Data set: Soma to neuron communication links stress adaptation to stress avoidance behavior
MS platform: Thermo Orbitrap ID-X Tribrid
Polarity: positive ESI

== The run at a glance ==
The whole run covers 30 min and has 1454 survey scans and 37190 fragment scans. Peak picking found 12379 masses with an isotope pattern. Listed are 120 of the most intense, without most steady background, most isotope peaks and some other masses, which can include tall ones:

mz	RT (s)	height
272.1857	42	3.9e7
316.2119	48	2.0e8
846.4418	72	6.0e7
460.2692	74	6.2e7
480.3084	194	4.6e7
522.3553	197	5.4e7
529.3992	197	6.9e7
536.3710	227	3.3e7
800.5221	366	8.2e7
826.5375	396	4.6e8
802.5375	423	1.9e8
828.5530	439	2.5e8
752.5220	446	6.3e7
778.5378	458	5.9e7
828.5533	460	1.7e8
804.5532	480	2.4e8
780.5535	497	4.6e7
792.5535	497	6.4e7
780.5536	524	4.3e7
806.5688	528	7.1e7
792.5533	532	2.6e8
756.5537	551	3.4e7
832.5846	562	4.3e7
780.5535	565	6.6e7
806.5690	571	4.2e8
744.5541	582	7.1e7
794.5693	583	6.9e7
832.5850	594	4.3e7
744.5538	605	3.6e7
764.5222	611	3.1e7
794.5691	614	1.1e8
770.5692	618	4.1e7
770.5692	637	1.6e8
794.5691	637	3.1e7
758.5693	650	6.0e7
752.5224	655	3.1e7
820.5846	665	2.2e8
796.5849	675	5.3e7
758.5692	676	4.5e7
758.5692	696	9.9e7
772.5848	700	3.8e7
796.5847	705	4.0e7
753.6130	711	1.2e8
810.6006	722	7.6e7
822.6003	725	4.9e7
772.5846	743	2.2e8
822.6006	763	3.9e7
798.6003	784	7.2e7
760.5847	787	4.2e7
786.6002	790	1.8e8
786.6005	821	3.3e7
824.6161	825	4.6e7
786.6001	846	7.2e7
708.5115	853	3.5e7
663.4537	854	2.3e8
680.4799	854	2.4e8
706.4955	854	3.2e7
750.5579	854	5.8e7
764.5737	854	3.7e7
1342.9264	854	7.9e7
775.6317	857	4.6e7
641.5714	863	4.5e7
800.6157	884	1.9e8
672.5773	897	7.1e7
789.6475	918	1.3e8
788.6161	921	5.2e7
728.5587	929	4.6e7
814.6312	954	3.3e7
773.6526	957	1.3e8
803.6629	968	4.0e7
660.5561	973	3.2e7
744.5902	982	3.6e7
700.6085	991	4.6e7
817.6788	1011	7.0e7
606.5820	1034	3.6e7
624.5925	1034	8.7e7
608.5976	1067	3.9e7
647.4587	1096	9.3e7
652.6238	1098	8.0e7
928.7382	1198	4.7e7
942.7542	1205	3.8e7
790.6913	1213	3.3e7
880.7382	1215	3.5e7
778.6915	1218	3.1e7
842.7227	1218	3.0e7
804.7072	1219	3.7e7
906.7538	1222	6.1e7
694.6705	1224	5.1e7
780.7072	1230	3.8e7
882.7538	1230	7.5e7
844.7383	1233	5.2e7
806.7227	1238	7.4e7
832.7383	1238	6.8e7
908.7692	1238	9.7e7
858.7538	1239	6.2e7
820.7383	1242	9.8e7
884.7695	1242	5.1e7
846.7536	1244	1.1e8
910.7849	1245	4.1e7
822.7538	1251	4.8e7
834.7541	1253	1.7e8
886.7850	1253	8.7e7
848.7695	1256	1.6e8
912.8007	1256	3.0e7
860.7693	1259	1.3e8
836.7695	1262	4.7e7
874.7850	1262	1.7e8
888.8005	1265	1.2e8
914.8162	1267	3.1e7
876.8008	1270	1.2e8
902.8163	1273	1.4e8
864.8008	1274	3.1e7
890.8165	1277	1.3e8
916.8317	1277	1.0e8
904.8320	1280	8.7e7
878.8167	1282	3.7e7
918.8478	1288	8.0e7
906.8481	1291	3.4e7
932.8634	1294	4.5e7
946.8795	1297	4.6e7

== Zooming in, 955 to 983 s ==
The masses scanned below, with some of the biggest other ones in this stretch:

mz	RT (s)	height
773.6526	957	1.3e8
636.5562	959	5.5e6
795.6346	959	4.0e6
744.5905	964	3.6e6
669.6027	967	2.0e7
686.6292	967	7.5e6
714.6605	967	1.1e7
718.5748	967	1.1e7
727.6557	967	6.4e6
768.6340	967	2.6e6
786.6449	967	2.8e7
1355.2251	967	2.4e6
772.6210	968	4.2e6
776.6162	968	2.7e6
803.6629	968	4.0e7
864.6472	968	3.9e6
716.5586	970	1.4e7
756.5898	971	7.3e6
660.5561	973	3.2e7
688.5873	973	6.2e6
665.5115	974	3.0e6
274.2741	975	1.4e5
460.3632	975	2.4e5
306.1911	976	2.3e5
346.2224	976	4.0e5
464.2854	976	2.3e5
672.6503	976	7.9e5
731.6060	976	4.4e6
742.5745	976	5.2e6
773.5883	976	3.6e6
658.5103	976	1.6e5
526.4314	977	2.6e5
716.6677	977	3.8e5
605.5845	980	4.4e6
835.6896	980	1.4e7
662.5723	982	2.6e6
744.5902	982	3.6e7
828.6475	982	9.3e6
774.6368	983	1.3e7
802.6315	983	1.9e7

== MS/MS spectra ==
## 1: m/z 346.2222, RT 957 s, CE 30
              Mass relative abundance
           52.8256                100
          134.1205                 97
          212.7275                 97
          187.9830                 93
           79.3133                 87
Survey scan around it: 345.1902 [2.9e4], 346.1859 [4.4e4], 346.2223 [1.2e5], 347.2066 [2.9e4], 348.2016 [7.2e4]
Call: Ion formula probably C17H32NO6+. This scan alone may not settle the call. Some main peaks are unassigned, so the spectrum may be mixed.

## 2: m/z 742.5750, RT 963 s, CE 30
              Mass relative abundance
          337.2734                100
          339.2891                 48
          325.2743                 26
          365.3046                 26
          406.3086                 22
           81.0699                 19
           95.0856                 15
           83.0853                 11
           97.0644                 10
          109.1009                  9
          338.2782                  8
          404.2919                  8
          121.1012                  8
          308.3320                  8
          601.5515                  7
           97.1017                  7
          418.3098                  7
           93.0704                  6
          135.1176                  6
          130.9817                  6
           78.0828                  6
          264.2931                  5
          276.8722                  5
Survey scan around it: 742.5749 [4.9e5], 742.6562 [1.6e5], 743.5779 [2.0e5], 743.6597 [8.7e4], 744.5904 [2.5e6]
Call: C42H81NO7P+; most likely C42H80NO7P as [M+H]+. No structure assigned.
Peak assignments: 406.3086: C28H40NO+; 404.2919: C21H43NO4P+; 365.3046: C23H41O3+; 339.2891: C21H39O3+; 337.2734: C21H37O3+; 121.1012: C9H13+; 109.1009: C8H13+; 97.1017: C7H13+; 97.0644: C6H9O+; 95.0856: C7H11+; 93.0704: C7H9+; 83.0853: C6H11+; 81.0699: C6H9+

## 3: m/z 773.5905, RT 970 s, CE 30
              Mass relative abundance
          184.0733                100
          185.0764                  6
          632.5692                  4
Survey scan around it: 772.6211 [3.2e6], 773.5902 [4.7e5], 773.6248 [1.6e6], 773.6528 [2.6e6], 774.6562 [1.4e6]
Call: Ion formula probably C43H83NO8P+. The spectrum may be mixed.

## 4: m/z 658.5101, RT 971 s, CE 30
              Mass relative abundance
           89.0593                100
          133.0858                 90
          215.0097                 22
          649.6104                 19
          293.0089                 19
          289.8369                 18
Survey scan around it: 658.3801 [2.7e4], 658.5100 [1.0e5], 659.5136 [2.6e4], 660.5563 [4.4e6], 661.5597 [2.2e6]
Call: Ion formula probably C33H72NO11+.
Peak assignments: 133.0858: C6H13O3+; 89.0593: C4H9O2+
Candidates for C33H68O11 [M+NH4]+, with the chance of each: C13-Alcohol-10-ethoxylate, CCCCCCCCCCCCCOCCOCCOCCOCCOCCOCCOCCOCCOCCOCCO (0.22); something else (0.78)

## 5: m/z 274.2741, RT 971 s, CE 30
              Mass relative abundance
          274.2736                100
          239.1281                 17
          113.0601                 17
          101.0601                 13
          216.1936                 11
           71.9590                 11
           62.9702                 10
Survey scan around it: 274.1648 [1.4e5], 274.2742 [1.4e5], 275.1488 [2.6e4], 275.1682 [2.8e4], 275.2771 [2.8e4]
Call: Ion formula probably C16H36NO2+.

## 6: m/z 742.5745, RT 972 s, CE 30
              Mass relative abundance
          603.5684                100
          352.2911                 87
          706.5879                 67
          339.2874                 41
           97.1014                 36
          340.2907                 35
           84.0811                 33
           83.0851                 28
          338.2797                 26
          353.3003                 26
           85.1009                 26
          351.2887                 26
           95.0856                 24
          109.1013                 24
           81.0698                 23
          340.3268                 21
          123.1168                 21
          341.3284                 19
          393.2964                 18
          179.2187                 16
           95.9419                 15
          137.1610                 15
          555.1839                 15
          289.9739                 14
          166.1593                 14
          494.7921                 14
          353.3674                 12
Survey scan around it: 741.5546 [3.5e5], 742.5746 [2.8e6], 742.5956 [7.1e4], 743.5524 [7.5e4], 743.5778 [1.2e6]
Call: Ion formula probably C42H81NO7P+.

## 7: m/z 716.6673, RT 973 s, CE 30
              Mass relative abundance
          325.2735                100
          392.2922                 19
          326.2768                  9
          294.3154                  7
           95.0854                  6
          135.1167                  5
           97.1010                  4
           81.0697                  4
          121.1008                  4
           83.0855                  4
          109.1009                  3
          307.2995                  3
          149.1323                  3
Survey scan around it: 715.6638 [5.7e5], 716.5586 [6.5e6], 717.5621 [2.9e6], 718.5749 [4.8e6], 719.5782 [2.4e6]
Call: By mass alone: 95.0854 C7H11+. Tentative formulas, best first: C43H91NO4P+, score 0.09. The spectrum may be mixed.

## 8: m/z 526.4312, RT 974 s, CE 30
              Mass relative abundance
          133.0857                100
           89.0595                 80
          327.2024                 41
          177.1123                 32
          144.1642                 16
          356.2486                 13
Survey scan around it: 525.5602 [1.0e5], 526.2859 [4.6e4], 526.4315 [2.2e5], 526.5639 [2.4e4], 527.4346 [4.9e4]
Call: C27H60NO8+; most likely C27H56O8 as [M+NH4]+. No structure assigned. Likely class: Organooxygen compounds.
Candidates for C27H56O8 [M+NH4]+, with the chance of each: CCCCCCCCCCCCCOCCOCCOCCOCCOCCOCCOCCO (0.19); CCCCCCCCCCCC(C)OCCOCCOCCOCCOCCOCCOCCO (in silico) (0.10); something else (0.71)

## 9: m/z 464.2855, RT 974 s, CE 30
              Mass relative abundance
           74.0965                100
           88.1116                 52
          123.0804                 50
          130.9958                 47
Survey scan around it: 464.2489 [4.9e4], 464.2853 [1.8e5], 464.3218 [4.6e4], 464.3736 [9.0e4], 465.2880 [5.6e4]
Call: Ion formula probably C22H42NO9+. This ion alone may not settle the call. The spectrum may be mixed.
Peak assignments: 123.0804: C8H11O+; 88.1116: C5H14N+; 74.0965: C4H12N+

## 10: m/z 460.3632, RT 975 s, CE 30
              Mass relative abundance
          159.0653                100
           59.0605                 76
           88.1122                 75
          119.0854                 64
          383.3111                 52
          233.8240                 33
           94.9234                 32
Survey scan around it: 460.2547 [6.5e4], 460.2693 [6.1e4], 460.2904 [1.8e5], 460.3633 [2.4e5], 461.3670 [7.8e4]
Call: Ion formula C25H50NO6+; adduct and structure open. This scan alone may not settle the call. The spectrum may be mixed.
Peak assignments: 159.0653: C7H11O4+; 119.0854: C9H11+

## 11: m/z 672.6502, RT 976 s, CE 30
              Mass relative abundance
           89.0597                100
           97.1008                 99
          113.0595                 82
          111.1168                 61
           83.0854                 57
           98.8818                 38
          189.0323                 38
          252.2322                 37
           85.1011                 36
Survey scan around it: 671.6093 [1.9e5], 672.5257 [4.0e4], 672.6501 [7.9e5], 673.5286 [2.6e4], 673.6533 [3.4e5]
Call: The ion is best explained as C41H86NO5+.
Peak assignments: 252.2322: C16H30NO+; 113.0595: C6H9O2+; 111.1168: C8H15+; 97.1008: C7H13+; 85.1011: C6H13+; 83.0854: C6H11+

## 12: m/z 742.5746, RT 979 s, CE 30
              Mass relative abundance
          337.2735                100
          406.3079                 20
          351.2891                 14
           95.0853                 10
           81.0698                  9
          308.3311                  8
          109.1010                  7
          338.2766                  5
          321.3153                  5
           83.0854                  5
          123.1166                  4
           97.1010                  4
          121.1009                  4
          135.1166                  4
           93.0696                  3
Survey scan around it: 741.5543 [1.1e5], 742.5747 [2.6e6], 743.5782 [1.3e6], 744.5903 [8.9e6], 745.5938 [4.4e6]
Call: Ion formula C42H81NO7P+; adduct and structure open. Likely class: Glycerophospholipids.
Peak assignments: 406.3079: C21H45NO4P+; 351.2891: C22H39O3+; 337.2735: C21H37O3+; 321.3153: C22H41O+; 308.3311: C21H42N+; 135.1166: C10H15+; 123.1166: C9H15+; 121.1009: C9H13+; 109.1010: C8H13+; 97.1010: C7H13+; 95.0853: C7H11+; 83.0854: C6H11+; 81.0698: C6H9+

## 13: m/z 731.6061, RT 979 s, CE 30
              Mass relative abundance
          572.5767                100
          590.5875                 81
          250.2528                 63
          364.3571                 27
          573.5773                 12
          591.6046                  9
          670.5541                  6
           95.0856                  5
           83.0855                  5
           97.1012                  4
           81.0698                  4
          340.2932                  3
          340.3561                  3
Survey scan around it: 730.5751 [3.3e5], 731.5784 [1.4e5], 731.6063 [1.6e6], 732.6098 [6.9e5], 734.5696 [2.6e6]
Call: Ion formula C41H84N2O6P+; adduct and structure open. Likely class: Organic phosphoric acids and derivatives.
Peak assignments: 670.5541: C39H77NO5P+; 590.5875: C39H76NO2+; 572.5767: C39H74NO+; 364.3571: C24H46NO+; 250.2528: C17H32N+; 97.1012: C7H13+; 95.0856: C7H11+; 83.0855: C6H11+

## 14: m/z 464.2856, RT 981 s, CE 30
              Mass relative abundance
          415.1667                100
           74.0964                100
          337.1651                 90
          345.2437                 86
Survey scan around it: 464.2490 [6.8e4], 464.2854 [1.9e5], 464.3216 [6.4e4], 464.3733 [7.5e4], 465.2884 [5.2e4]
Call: Ion formula probably C22H42NO9+. This ion alone may not settle the call. Some main peaks are unassigned, so the spectrum may be mixed. The spectrum may be mixed.

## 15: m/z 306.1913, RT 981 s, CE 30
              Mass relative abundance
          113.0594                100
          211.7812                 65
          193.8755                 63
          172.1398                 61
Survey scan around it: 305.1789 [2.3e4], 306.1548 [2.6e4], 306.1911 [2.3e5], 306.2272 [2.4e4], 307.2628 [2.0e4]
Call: Ion formula probably C14H28NO6+. This scan alone may not settle the call. Some main peaks are unassigned, so the spectrum may be mixed.

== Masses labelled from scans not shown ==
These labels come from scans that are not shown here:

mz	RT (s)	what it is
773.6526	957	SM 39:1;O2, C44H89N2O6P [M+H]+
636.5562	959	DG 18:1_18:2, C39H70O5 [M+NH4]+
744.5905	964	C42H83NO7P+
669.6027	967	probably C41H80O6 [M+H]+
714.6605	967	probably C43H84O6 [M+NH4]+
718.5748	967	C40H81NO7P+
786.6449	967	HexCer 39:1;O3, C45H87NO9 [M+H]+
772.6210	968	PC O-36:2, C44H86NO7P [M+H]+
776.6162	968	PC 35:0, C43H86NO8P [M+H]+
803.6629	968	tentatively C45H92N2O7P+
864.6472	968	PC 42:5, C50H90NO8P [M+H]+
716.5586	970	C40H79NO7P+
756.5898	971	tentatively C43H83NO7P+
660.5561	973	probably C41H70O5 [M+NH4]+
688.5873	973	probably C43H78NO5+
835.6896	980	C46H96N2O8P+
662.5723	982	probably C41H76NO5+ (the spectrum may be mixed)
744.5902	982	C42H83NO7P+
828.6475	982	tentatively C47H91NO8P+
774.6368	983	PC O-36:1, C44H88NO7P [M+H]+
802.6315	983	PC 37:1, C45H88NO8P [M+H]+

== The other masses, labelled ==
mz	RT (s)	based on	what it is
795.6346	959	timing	probably [M+Na]+ of the molecule that gives 773.6526 (SM 39:1;O2)
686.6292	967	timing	probably [M+NH4]+ of the molecule that gives 669.6027 (C41H80O6)
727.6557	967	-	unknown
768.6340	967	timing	probably [M+H-H2O]+ of the molecule that gives 786.6449 (HexCer 39:1;O3)
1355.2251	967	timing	probably [2M+NH4]+ of the molecule that gives 669.6027 (C41H80O6)
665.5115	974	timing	probably [M+Na]+ of the molecule that gives 660.5561 (C41H70O5)
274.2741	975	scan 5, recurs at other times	tentatively C16H36NO2+ (perhaps background, or a peak's tail)
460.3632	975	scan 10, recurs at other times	probably C25H50NO6+ (the spectrum may be mixed) (perhaps background, or a peak's tail)
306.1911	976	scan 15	tentatively C14H28NO6+ (the spectrum may be mixed)
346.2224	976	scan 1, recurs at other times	tentatively C17H32NO6+ (the spectrum may be mixed) (perhaps background, or a peak's tail)
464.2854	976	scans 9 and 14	tentatively C22H42NO9+ (the spectrum may be mixed)
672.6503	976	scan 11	C41H86NO5+
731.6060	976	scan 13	C41H84N2O6P+
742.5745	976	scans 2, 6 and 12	probably C42H80NO7P [M+H]+
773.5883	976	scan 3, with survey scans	probably an isotope peak of 772.5848
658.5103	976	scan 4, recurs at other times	tentatively C33H72NO11+ (perhaps background, or a peak's tail)
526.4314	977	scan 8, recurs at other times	probably C27H56O8 [M+NH4]+ (perhaps background, or a peak's tail)
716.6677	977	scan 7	unknown
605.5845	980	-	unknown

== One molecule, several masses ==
- At 957 s, 2 masses probably come from one molecule, SM 39:1;O2 (C44H89N2O6P): 773.6526 [M+H]+ and 795.6346 [M+Na]+.
- At 967 s, 2 masses probably come from one molecule, HexCer 39:1;O3 (C45H87NO9): 786.6449 [M+H]+ and 768.6340 [M+H-H2O]+.
- At 967 s, 3 masses probably come from one molecule, C41H80O6: 669.6027 [M+H]+, 686.6292 [M+NH4]+ and 1355.2251 [2M+NH4]+.
- At 973 s, 2 masses probably come from one molecule, C41H70O5: 660.5561 [M+NH4]+ and 665.5115 [M+Na]+.